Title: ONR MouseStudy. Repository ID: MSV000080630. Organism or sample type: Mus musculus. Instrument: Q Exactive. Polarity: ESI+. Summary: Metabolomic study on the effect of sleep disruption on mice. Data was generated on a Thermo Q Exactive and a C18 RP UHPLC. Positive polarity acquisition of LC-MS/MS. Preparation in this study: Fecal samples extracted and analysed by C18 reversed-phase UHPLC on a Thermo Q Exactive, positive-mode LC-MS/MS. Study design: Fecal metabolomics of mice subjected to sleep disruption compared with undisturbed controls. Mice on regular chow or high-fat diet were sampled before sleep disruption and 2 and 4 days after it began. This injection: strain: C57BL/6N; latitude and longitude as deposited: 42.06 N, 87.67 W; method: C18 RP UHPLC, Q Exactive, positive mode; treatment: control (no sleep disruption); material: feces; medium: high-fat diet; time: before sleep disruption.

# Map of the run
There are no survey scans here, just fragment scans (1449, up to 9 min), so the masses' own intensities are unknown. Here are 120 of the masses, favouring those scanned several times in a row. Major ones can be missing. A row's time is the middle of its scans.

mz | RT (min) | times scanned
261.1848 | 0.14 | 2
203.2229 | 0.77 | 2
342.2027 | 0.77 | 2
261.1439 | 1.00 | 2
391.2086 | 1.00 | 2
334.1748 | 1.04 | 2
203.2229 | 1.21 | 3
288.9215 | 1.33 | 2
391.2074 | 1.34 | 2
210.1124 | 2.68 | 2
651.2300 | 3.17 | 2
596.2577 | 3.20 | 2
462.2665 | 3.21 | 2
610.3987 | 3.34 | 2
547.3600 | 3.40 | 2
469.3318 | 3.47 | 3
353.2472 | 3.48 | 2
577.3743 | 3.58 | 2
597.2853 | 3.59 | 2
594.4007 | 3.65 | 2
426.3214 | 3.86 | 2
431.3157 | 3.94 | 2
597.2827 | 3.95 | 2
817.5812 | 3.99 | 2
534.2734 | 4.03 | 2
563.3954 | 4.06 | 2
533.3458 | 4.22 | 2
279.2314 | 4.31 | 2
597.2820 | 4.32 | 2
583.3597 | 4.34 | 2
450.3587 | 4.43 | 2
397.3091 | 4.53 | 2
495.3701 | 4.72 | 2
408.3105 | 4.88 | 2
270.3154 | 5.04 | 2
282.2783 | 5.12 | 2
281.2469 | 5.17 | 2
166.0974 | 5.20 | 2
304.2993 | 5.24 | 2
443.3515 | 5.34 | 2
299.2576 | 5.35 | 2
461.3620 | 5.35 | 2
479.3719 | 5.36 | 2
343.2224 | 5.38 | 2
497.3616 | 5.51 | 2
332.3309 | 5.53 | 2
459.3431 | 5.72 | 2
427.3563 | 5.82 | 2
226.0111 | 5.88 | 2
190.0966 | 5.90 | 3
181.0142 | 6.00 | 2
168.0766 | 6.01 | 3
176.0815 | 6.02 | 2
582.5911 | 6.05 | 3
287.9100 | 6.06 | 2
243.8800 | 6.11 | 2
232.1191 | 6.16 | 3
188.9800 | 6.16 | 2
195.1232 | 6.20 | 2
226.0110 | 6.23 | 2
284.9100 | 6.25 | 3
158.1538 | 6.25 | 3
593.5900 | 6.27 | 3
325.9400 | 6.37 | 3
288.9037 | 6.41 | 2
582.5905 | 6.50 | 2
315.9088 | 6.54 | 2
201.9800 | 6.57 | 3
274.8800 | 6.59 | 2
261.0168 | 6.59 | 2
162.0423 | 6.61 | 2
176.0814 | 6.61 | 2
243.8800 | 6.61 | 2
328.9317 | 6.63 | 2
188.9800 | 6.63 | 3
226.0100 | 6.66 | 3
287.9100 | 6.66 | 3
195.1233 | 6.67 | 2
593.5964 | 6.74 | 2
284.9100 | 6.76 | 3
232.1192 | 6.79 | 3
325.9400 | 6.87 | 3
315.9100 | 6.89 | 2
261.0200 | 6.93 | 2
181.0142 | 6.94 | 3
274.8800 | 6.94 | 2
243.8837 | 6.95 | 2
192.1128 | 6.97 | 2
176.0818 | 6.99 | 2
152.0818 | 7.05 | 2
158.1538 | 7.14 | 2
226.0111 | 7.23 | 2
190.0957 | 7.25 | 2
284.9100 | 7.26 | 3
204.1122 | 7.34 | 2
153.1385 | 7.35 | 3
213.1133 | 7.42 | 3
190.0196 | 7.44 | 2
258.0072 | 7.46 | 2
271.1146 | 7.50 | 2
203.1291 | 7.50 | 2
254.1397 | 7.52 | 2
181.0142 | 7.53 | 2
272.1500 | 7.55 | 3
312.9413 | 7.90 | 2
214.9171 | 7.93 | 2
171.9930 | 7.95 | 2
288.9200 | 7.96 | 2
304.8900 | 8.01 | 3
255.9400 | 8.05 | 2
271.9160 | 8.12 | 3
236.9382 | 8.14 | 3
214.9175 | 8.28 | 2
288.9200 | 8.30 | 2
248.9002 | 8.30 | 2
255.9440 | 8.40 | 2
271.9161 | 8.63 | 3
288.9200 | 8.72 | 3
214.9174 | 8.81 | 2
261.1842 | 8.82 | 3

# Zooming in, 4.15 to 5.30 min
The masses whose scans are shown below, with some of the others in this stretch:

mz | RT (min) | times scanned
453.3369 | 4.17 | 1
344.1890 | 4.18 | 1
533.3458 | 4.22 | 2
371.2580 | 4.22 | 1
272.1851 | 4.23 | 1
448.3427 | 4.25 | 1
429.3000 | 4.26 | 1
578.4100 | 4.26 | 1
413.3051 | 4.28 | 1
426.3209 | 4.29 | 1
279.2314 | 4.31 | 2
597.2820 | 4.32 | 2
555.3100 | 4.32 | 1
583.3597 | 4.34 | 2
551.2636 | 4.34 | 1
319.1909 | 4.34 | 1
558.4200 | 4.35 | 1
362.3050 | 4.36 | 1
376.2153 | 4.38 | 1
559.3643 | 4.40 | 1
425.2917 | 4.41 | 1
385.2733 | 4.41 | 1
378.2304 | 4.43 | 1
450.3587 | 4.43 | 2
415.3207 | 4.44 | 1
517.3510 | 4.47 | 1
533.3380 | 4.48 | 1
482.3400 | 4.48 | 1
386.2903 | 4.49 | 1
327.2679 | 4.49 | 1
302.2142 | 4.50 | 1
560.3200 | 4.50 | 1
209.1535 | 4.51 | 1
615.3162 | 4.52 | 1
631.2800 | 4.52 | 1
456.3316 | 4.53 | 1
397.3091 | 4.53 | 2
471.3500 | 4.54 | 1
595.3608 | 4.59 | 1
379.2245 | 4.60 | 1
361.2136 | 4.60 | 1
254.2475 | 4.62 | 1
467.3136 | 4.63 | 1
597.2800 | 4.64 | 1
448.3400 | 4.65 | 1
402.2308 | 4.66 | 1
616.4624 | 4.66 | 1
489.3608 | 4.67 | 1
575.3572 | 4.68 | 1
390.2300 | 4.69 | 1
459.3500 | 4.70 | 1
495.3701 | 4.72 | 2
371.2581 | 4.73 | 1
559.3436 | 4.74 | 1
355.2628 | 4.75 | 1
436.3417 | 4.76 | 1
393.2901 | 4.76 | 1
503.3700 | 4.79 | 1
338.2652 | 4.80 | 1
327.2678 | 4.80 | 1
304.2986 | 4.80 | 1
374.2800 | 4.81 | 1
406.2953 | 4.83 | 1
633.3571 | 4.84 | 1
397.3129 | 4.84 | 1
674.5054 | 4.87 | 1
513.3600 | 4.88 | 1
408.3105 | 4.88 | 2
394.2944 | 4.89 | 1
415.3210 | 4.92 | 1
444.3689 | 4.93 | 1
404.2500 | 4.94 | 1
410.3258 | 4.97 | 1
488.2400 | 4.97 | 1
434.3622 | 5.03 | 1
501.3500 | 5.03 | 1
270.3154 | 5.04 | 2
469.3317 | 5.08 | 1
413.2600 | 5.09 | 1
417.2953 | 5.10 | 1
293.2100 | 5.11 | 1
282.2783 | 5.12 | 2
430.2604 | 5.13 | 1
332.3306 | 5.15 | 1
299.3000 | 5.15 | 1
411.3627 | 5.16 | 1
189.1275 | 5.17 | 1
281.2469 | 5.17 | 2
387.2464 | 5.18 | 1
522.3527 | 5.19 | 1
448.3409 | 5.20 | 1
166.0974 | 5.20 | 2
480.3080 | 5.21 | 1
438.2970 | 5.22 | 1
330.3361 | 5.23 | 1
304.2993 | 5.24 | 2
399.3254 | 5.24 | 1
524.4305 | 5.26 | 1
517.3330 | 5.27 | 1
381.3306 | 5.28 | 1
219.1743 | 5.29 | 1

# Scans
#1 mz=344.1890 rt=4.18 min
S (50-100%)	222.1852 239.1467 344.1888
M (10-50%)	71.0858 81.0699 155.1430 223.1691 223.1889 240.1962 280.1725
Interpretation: C17H30NO4S+; most likely C17H29NO4S as [M+H]+. No structure assigned. Class: Carboxylic acids and derivatives.
Fragment ions:
71.0858 C5H11+
81.0699 C6H9+
155.1430 C10H19O+
222.1852 C14H24NO+
223.1691 C14H23O2+
239.1467 C14H23OS+
240.1962 C14H26NO2+
280.1725 C16H26NOS+ loss of CH2O2 + H2O
344.1888 precursor

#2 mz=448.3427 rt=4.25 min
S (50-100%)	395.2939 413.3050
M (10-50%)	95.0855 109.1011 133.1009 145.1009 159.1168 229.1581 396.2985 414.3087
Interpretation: [M+NH4]+ of C27H42O4; a weak lead is CC(CCCC(C)C1CCC2C3C(O)CC4=CC(=O)CCC4(C)C3CCC12C)C(=O)O or something close to it. Class: Steroids and steroid derivatives.
Chance of each structure for C27H42O4 [M+NH4]+:
CC(CCCC(C)C1CCC2C3C(O)CC4=CC(=O)CCC4(C)C3CCC12C)C(=O)O 0.28
other 0.72
Fragment ions:
95.0855 C7H11+
109.1011 C8H13+
133.1009 C10H13+
145.1009 C11H13+
159.1168 C12H15+
229.1581 C16H21O+
395.2939 C27H39O2+ loss of 2 H2O + NH3
413.3050 C27H41O3+ loss of H2O + NH3

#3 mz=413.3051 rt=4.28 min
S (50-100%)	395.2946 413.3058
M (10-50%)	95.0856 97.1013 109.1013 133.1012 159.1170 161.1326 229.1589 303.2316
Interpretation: Appears at about the same time as scan 2, and together they fit one molecule, C27H42O4, as [M+NH4]+ there and [M+H-H2O]+ here. The ion is then C27H41O3+.
Fragment ions:
95.0856 C7H11+
109.1013 C8H13+
133.1012 C10H13+
159.1170 C12H15+
161.1326 C12H17+
229.1589 C16H21O+
395.2946 C27H39O2+ loss of H2O
413.3058 precursor

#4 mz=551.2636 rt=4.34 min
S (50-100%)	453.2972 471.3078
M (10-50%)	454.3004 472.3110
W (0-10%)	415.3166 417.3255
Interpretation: C27H44NaO8S+; most likely C27H44O8S as [M+Na]+. No structure assigned. Class: Steroids and steroid derivatives.
Fragment ions:
415.3166 C25H44NaO3+
453.2972 C27H42NaO4+ loss of H2O4S
471.3078 C27H44NaO5+ loss of SO3

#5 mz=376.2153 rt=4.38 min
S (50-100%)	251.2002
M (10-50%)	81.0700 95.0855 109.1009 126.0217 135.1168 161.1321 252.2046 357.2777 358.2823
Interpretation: Low-mass fragments fit 161.1321 C12H17+, 135.1168 C10H15+, 109.1009 C8H13+, 95.0855 C7H11+, 81.0700 C6H9+. No confident formula. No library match.

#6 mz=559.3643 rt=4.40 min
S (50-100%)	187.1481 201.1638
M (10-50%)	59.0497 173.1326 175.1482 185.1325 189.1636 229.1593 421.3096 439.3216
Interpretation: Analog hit: ilexgeninA | CC1CCC2(C(=O)O)CCC3(C)C(=CCC4C5(C)CCC(O)C(C)(C(=O)O)C5CCC43C)C2C1(C)O | [M+H]+ | delta +56.0262 | +C3H4O. Formula C33H50O7, [M+H]+. The formula is firmer than the structure.
Fragment ions:
173.1326 C13H17+
175.1482 C13H19+
185.1325 C14H17+
187.1481 C14H19+
189.1636 C14H21+
201.1638 C15H21+
229.1593 C16H21O+
421.3096 C29H41O2+
439.3216 C29H43O3+

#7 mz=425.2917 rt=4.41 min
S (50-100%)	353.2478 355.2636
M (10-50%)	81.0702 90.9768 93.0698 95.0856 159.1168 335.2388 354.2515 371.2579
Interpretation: C24H41O6+; most likely C24H40O6 as [M+H]+. No structure assigned. Class: Steroids and steroid derivatives.
Chance of each structure for C24H40O6 [M+H]+:
CC(CCC(=O)O)C1CCC2C3C(O)C(O)C4CC(O)CCC4(C)C3CC(O)C12C 0.25
CC(CCC(=O)O)C1CCC2C3C(O)C(O)C4CC(O)C(O)CC4(C)C3CCC12C 0.07
CC(CCC(=O)O)C1(O)CCC2C3C(O)CC4(O)CC(O)CCC4(C)C3CCC21C 0.05
CC(CC(O)C(=O)O)C1CCC2C3C(O)C(O)C4CC(O)CCC4(C)C3CCC12C (in silico) 0.04
other 0.59
Fragment ions:
81.0702 C6H9+
93.0698 C7H9+
95.0856 C7H11+
159.1168 C12H15+
335.2388 C24H31O+
353.2478 C24H33O2+
371.2579 C24H35O3+ loss of 3 H2O

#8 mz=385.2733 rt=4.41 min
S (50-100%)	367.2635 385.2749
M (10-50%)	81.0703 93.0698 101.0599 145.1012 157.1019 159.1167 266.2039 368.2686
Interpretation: Ion formula C25H37O3+; adduct and structure open. Class: Steroids and steroid derivatives.
Fragment ions:
81.0703 C6H9+
93.0698 C7H9+
101.0599 C5H9O2+
145.1012 C11H13+
157.1019 C12H13+
159.1167 C12H15+
266.2039 C20H26+•
367.2635 C25H35O2+ loss of H2O
385.2749 precursor

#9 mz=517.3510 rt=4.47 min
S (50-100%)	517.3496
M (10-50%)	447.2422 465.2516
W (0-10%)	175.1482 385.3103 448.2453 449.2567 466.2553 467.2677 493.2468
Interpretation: Tentative composition C29H50NaO6+. Another ion of the same compound would help confirm this.

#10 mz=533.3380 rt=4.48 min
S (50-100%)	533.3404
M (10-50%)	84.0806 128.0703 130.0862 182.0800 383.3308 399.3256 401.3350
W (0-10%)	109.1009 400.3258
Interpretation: Low-mass fragments fit 109.1009 C8H13+, 84.0806 C5H10N+. Commonly read as 84.0806 (lysine or pipecolate immonium), though other structures fit. No confident formula. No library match.

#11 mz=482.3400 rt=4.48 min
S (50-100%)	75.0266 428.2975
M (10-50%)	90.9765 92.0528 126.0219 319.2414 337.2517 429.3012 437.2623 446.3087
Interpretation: No confident formula. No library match.

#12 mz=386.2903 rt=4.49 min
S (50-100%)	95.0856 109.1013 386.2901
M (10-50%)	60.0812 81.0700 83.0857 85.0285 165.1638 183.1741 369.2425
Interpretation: C21H40NO5+; most likely C21H39NO5 as [M+H]+. No structure assigned.
Fragment ions:
60.0812 C3H10N+
81.0700 C6H9+
83.0857 C6H11+
85.0285 C4H5O2+
95.0856 C7H11+
109.1013 C8H13+
165.1638 C12H21+
183.1741 C12H23O+
386.2901 precursor

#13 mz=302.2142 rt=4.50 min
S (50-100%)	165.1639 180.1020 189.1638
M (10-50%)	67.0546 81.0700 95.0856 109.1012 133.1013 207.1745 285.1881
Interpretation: Tentative composition C16H32NO2S+. A better scan would help confirm this.
Fragment ions:
67.0546 C5H7+
81.0700 C6H9+
95.0856 C7H11+
109.1012 C8H13+
133.1013 C10H13+
165.1639 C12H21+
189.1638 C14H21+
207.1745 C14H23O+
285.1881 C16H29O2S+ loss of NH3

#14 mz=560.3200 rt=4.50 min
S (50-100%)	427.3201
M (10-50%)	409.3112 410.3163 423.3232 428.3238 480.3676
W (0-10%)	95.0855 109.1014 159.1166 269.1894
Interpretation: Ion formula C28H50NO8S+; adduct and structure open.

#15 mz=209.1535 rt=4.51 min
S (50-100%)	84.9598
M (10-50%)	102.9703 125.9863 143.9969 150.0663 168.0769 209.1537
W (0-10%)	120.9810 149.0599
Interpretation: Tentative composition C13H21O2+. The call may need more than this one scan. Some main peaks are unassigned, so the spectrum may be mixed.

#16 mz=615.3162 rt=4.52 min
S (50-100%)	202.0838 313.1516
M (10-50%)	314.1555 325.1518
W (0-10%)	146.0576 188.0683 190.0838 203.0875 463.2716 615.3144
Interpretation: Likely Urobilinogen, CCC1=C(C)C(Cc2[nH]c(Cc3[nH]c(CC4NC(=O)C(C)=C4CC)c(C)c3CCC(=O)O)c(CCC(=O)O)c2C)NC1=O (C33H44N4O6, [M+Na]+). Class: Tetrapyrroles and derivatives.
Chance of each structure for C33H44N4O6 [M+Na]+:
Urobilinogen, CCC1=C(C)C(Cc2[nH]c(Cc3[nH]c(CC4NC(=O)C(C)=C4CC)c(C)c3CCC(=O)O)c(CCC(=O)O)c2C)NC1=O 0.73
CCC1=C(C)C(Cc2[nH]c(Cc3[nH]c(CC4NC(=O)C(CC)=C4C)c(C)c3CCC(=O)O)c(CCC(=O)O)c2C)NC1=O 0.08
other 0.19
Fragment ions:
146.0576 C7H9NNaO+
188.0683 C9H11NNaO2+
190.0838 C9H13NNaO2+
202.0838 C10H13NNaO2+
615.3144 precursor

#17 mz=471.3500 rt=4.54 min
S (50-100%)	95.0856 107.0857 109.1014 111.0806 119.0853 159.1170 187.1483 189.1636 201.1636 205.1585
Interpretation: Ion formula C30H47O4+; adduct and structure open. Class: Prenol lipids.
Fragment ions:
95.0856 C7H11+
107.0857 C8H11+
109.1014 C8H13+
111.0806 C7H11O+
119.0853 C9H11+
159.1170 C12H15+
187.1483 C14H19+
189.1636 C14H21+
201.1636 C15H21+
205.1585 C14H21O+

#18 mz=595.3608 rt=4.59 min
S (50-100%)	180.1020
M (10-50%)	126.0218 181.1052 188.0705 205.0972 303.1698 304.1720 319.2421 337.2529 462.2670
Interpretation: No confident formula. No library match.

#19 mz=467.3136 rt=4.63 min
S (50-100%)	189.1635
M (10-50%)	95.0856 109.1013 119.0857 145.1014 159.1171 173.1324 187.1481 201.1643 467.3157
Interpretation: Ion formula C30H43O4+; adduct and structure open.
Fragment ions:
95.0856 C7H11+
109.1013 C8H13+
119.0857 C9H11+
145.1014 C11H13+
159.1171 C12H15+
173.1324 C13H17+
187.1481 C14H19+
189.1635 C14H21+
201.1643 C15H21+
467.3157 precursor

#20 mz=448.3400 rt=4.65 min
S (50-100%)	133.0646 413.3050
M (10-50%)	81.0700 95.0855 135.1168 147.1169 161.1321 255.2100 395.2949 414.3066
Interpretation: C27H46NO4+; most likely C27H42O4 as [M+NH4]+. No structure assigned. Class: Steroids and steroid derivatives.
Fragment ions:
81.0700 C6H9+
95.0855 C7H11+
133.0646 C9H9O+
135.1168 C10H15+
147.1169 C11H15+
161.1321 C12H17+
255.2100 C19H27+
395.2949 C27H39O2+ loss of 2 H2O + NH3
413.3050 C27H41O3+ loss of H2O + NH3

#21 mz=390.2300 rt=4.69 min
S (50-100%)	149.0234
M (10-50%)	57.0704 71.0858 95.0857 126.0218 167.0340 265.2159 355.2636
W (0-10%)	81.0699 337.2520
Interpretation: Low-mass fragments fit 95.0857 C7H11+, 81.0699 C6H9+, 71.0858 C5H11+, 57.0704 C4H9+. Ranked ion formulas (unconfirmed): C19H36NO5S+, score 0.39. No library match.

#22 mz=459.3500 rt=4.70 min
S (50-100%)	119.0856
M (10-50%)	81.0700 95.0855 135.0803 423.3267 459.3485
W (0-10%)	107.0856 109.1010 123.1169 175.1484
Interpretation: C29H47O4+; most likely C29H46O4 as [M+H]+. No structure assigned.
Fragment ions:
81.0700 C6H9+
95.0855 C7H11+
107.0856 C8H11+
109.1010 C8H13+
119.0856 C9H11+
123.1169 C9H15+
135.0803 C9H11O+
175.1484 C13H19+
423.3267 C29H43O2+ loss of 2 H2O
459.3485 precursor

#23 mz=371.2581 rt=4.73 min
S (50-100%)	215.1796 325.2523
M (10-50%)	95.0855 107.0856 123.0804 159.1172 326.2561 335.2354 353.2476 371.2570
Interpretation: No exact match. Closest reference: 12-Ketolithocholic acid, CC(CCC(=O)O)C1CCC2C3CCC4CC(O)CCC4(C)C3CC(=O)C12C ([M+H-2H2O]+ 355.2632), shifted by +15.9949 (+O). Ion formula C24H35O3+. The scaffold is a hypothesis.
Fragment ions:
95.0855 C7H11+
107.0856 C8H11+
123.0804 C8H11O+
159.1172 C12H15+
215.1796 C16H23+
325.2523 C23H33O+ loss of CH2O2
335.2354 C24H31O+ loss of 2 H2O
353.2476 C24H33O2+ loss of H2O
371.2570 precursor

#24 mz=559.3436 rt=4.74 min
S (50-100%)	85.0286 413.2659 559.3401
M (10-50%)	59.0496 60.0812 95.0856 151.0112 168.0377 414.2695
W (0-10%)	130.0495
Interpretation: Low-mass fragments fit 130.0495 C5H8NO3+, 95.0856 C7H11+, 85.0286 C4H5O2+, 60.0812 C3H10N+, 59.0496 C3H7O+. Commonly read as 85.0286 (the acylcarnitine marker), though other structures fit. No confident formula. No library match.

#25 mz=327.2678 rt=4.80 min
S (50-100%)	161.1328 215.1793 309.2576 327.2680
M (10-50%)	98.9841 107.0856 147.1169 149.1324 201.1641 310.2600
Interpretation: Ion formula C23H35O+; adduct and structure open. Class: Steroids and steroid derivatives.
Fragment ions:
107.0856 C8H11+
147.1169 C11H15+
149.1324 C11H17+
161.1328 C12H17+
201.1641 C15H21+
215.1793 C16H23+
309.2576 C23H33+ loss of H2O
327.2680 precursor

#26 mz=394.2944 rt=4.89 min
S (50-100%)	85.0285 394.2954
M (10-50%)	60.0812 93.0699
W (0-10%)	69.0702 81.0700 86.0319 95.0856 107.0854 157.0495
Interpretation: Ion formula C23H40NO4+; adduct and structure open. Class: Fatty Acyls.
Fragment ions:
60.0812 C3H10N+
69.0702 C5H9+
81.0700 C6H9+
85.0285 C4H5O2+
93.0699 C7H9+
95.0856 C7H11+
107.0854 C8H11+
157.0495 C7H9O4+
394.2954 precursor

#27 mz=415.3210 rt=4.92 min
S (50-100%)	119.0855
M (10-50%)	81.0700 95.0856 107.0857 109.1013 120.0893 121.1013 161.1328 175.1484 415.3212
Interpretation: Level 3: related to the [M+H-H2O]+ ion of Obeticholic acid, CCC1C(O)C2C3CCC(C(C)CCC(=O)O)C3(C)CCC2C2(C)CCC(O)CC12, with +C (+12.0000 Da). Ion formula C27H43O3+. Treat the relationship as a lead only.
Fragment ions:
81.0700 C6H9+
95.0856 C7H11+
107.0857 C8H11+
109.1013 C8H13+
119.0855 C9H11+
121.1013 C9H13+
161.1328 C12H17+
175.1484 C13H19+
415.3212 precursor

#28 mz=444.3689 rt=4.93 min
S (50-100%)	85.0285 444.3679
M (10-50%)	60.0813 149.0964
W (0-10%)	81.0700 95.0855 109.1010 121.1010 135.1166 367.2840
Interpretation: Lipid: CAR 18:0;O (C25H49NO5, [M+H]+).
Fragment ions:
60.0813 C3H10N+
81.0700 C6H9+
85.0285 C4H5O2+
95.0855 C7H11+
121.1010 C9H13+
149.0964 C10H13O+
367.2840 C22H39O4+
444.3679 precursor

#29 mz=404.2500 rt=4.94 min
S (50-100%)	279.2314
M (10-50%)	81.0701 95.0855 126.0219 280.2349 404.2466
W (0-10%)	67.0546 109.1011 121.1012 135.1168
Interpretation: Low-mass fragments fit 135.1168 C10H15+, 121.1012 C9H13+, 109.1011 C8H13+, 95.0855 C7H11+, 81.0701 C6H9+, 67.0546 C5H7+. No confident formula. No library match.

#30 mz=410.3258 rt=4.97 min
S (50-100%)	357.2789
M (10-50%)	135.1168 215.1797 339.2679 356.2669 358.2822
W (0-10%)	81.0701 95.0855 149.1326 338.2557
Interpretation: Level 2: Deoxycholic acid | C24H40O4 | [M+NH4]+ | CC(CCC(=O)O)C1CCC2C3CCC4CC(O)CCC4(C)C3CC(O)C12C Ambiguous: ChenoDeoxyCholic acid (CC(CCC(=O)O)C1CCC2C3C(O)CC4CC(O)CCC4(C)C3CCC12C) fits too. (Lipids and lipid-like molecules > Steroids and steroid derivatives).
Fragment ions:
81.0701 C6H9+
95.0855 C7H11+
135.1168 C10H15+
149.1326 C11H17+
215.1797 C16H23+
339.2679 C24H35O+
357.2789 C24H37O2+ loss of 2 H2O + NH3

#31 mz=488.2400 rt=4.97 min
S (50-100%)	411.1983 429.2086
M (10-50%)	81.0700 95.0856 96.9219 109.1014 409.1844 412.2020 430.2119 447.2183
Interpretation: Low-mass fragments fit 109.1014 C8H13+, 95.0856 C7H11+, 81.0700 C6H9+. No confident formula. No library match.

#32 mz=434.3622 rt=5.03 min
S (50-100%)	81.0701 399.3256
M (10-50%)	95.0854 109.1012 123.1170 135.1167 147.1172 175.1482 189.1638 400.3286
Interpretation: Ion formula C27H48NO3+; adduct and structure open. Class: Steroids and steroid derivatives.
Fragment ions:
81.0701 C6H9+
95.0854 C7H11+
109.1012 C8H13+
123.1170 C9H15+
135.1167 C10H15+
147.1172 C11H15+
175.1482 C13H19+
189.1638 C14H21+
399.3256 C27H43O2+ loss of H2O + NH3

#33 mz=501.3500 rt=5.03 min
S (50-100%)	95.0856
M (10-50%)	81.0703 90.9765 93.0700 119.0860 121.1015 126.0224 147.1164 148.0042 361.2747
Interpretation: Low-mass fragments fit 147.1164 C11H15+, 121.1015 C9H13+, 119.0860 C9H11+, 95.0856 C7H11+, 93.0700 C7H9+, 81.0703 C6H9+. No confident formula. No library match.

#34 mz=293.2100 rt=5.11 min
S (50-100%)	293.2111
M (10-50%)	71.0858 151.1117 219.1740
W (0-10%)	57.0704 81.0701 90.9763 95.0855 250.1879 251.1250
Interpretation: Tentative composition C18H29O3+. A better scan would help confirm this.
Fragment ions:
57.0704 C4H9+
71.0858 C5H11+
81.0701 C6H9+
95.0855 C7H11+
151.1117 C10H15O+
219.1740 C15H23O+ loss of C3H6O2
293.2111 precursor

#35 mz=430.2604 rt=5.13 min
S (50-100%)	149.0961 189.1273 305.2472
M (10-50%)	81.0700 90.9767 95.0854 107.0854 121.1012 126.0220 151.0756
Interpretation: Formula only (level 4): ion C22H40NO5S+; adduct uncertain.
Fragment ions:
81.0700 C6H9+
95.0854 C7H11+
107.0854 C8H11+
121.1012 C9H13+
126.0220 C2H8NO3S+
149.0961 C10H13O+
151.0756 C9H11O2+
189.1273 C13H17O+
305.2472 C20H33O2+

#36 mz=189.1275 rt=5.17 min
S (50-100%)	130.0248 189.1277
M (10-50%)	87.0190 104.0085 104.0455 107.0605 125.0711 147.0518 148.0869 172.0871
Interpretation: Tentative composition C13H17O+. The call may need more than this one scan. Some main peaks are unassigned, so the spectrum may be mixed.

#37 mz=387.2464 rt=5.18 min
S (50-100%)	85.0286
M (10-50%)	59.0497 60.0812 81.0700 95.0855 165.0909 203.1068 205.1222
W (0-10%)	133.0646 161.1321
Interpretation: Low-mass fragments fit 161.1321 C12H17+, 95.0855 C7H11+, 85.0286 C4H5O2+, 81.0700 C6H9+, 60.0812 C3H10N+, 59.0497 C3H7O+. Commonly read as 85.0286 (the acylcarnitine marker), though other structures fit. Ranked ion formulas (unconfirmed): C19H35N2O6+, score 0.08. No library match.

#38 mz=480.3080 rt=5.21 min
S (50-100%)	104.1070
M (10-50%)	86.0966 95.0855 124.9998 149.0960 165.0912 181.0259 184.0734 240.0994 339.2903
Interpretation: Ion formula C23H47NO7P+; adduct and structure open. Class: Glycerophospholipids.
Fragment ions:
86.0966 C5H12N+
95.0855 C7H11+
104.1070 C5H14NO+
124.9998 C2H6O4P+
149.0960 C10H13O+
165.0912 C10H13O2+
181.0259 C5H10O5P+
184.0734 C5H15NO4P+
240.0994 C8H19NO5P+
339.2903 C21H39O3+

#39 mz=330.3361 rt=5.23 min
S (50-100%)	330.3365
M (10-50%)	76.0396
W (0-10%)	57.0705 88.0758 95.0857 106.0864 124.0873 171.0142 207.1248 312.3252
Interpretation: Ion formula C20H44NO2+; adduct and structure open.
Fragment ions:
57.0705 C4H9+
76.0396 C2H6NO2+
88.0758 C4H10NO+
95.0857 C7H11+
106.0864 C4H12NO2+
312.3252 C20H42NO+ loss of H2O
330.3365 precursor

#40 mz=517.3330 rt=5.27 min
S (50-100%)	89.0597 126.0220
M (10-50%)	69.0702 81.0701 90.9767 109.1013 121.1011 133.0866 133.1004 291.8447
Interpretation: Low-mass fragments fit 133.1004 C10H13+, 133.0866 C6H13O3+, 121.1011 C9H13+, 109.1013 C8H13+, 89.0597 C4H9O2+, 81.0701 C6H9+, 69.0702 C5H9+. Commonly read as 133.0866 (polyethylene glycol unit), 89.0597 (polyethylene glycol unit), though other structures fit. No confident formula. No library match.

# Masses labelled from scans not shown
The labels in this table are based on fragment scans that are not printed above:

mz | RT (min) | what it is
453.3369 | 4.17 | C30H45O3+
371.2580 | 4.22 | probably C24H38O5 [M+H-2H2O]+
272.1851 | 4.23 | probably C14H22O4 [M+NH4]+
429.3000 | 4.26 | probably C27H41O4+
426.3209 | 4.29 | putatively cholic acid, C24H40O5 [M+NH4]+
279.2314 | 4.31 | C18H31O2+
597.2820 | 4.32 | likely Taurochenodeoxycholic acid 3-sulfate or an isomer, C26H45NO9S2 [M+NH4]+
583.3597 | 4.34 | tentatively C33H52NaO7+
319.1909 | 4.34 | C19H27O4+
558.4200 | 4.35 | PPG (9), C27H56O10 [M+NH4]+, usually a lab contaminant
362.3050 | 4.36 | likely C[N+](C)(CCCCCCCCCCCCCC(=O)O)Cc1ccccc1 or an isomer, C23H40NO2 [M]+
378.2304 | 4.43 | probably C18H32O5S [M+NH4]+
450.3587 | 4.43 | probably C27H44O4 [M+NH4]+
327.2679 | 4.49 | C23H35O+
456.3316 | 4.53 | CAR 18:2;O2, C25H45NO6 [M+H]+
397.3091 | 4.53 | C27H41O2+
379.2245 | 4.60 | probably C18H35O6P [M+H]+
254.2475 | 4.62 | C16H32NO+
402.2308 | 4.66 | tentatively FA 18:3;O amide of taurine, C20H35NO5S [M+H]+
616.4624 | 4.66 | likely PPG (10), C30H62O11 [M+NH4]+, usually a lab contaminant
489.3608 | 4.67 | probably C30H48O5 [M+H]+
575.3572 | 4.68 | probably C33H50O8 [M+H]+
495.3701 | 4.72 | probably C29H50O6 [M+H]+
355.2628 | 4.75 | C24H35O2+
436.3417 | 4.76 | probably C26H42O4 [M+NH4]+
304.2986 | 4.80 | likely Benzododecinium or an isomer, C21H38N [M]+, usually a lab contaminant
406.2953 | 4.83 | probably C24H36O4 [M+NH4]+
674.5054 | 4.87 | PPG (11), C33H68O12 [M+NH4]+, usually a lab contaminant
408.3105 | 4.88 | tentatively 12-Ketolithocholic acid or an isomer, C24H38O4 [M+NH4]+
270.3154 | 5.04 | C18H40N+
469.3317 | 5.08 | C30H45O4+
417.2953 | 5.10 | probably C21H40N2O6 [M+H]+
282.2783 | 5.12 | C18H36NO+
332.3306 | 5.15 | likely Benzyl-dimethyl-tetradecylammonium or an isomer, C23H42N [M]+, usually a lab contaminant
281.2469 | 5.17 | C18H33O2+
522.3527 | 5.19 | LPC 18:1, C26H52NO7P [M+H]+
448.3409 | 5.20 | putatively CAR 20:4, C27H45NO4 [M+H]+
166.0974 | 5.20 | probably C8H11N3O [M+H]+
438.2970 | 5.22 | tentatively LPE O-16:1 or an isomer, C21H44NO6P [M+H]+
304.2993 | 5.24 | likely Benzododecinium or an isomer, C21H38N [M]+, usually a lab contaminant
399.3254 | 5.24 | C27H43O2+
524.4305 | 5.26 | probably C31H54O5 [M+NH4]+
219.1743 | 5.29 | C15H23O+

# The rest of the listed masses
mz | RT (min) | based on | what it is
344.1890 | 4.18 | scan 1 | probably C17H29NO4S [M+H]+
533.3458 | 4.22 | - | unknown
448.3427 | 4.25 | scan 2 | tentatively CC(CCCC(C)C1CCC2C3C(O)CC4=CC(=O)CCC4(C)C3CCC12C)C(=O)O or an isomer, C27H42O4 [M+NH4]+
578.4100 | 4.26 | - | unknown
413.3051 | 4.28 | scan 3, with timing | probably [M+H-H2O]+ of the molecule that gives 448.3427 (C27H42O4)
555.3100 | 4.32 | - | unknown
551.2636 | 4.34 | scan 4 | probably C27H44O8S [M+Na]+
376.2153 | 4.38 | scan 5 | unknown
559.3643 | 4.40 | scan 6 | probably C33H50O7 [M+H]+
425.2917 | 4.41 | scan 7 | probably C24H40O6 [M+H]+
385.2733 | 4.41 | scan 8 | C25H37O3+
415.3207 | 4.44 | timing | probably [M+H-H2O]+ of the molecule that gives 450.3587 (C27H44O4)
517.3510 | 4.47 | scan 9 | tentatively C29H50NaO6+
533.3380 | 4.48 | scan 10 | unknown
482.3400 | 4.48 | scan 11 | unknown
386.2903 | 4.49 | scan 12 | probably C21H39NO5 [M+H]+
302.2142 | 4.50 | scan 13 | tentatively C16H32NO2S+
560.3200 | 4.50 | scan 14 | probably C28H50NO8S+
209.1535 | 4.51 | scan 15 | tentatively C13H21O2+ (the spectrum may be mixed)
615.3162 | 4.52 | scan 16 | likely Urobilinogen, C33H44N4O6 [M+Na]+
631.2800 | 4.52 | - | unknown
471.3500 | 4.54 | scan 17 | C30H47O4+
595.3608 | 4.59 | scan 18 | unknown
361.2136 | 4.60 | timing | probably [M+H-H2O]+ of the molecule that gives 379.2245 (C18H35O6P)
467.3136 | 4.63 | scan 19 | C30H43O4+
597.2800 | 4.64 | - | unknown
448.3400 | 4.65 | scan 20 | probably C27H42O4 [M+NH4]+
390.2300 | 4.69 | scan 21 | unknown
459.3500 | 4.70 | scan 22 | probably C29H46O4 [M+H]+
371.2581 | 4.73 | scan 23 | C24H35O3+
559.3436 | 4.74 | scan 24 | unknown
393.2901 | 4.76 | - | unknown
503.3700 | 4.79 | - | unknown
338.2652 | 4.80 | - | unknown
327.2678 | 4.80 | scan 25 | C23H35O+
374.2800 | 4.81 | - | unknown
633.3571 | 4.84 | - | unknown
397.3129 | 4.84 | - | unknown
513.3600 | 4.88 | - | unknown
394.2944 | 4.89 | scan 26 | C23H40NO4+
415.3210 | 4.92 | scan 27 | C27H43O3+
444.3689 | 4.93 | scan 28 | CAR 18:0;O, C25H49NO5 [M+H]+
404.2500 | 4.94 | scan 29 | unknown
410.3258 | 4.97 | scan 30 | putatively Deoxycholic acid or an isomer, C24H40O4 [M+NH4]+
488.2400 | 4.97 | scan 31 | unknown
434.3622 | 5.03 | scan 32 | C27H48NO3+
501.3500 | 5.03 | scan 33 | unknown
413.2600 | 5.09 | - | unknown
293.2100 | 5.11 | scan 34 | tentatively C18H29O3+
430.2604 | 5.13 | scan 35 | C22H40NO5S+
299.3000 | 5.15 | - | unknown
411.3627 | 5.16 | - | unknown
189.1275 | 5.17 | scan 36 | tentatively C13H17O+ (the spectrum may be mixed)
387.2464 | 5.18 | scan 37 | unknown
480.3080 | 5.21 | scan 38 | C23H47NO7P+
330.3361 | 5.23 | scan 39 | C20H44NO2+
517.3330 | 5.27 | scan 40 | unknown
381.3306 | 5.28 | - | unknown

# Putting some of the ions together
- At 4.25 min, 2 masses probably come from one molecule, tentatively CC(CCCC(C)C1CCC2C3C(O)CC4=CC(=O)CCC4(C)C3CCC12C)C(=O)O or an isomer (C27H42O4): 448.3427 [M+NH4]+ and 413.3051 [M+H-H2O]+.
- At 4.43 min, 2 masses probably come from one molecule, C27H44O4: 450.3587 [M+NH4]+ and 415.3207 [M+H-H2O]+.
- At 4.60 min, 2 masses probably come from one molecule, C18H35O6P: 379.2245 [M+H]+ and 361.2136 [M+H-H2O]+.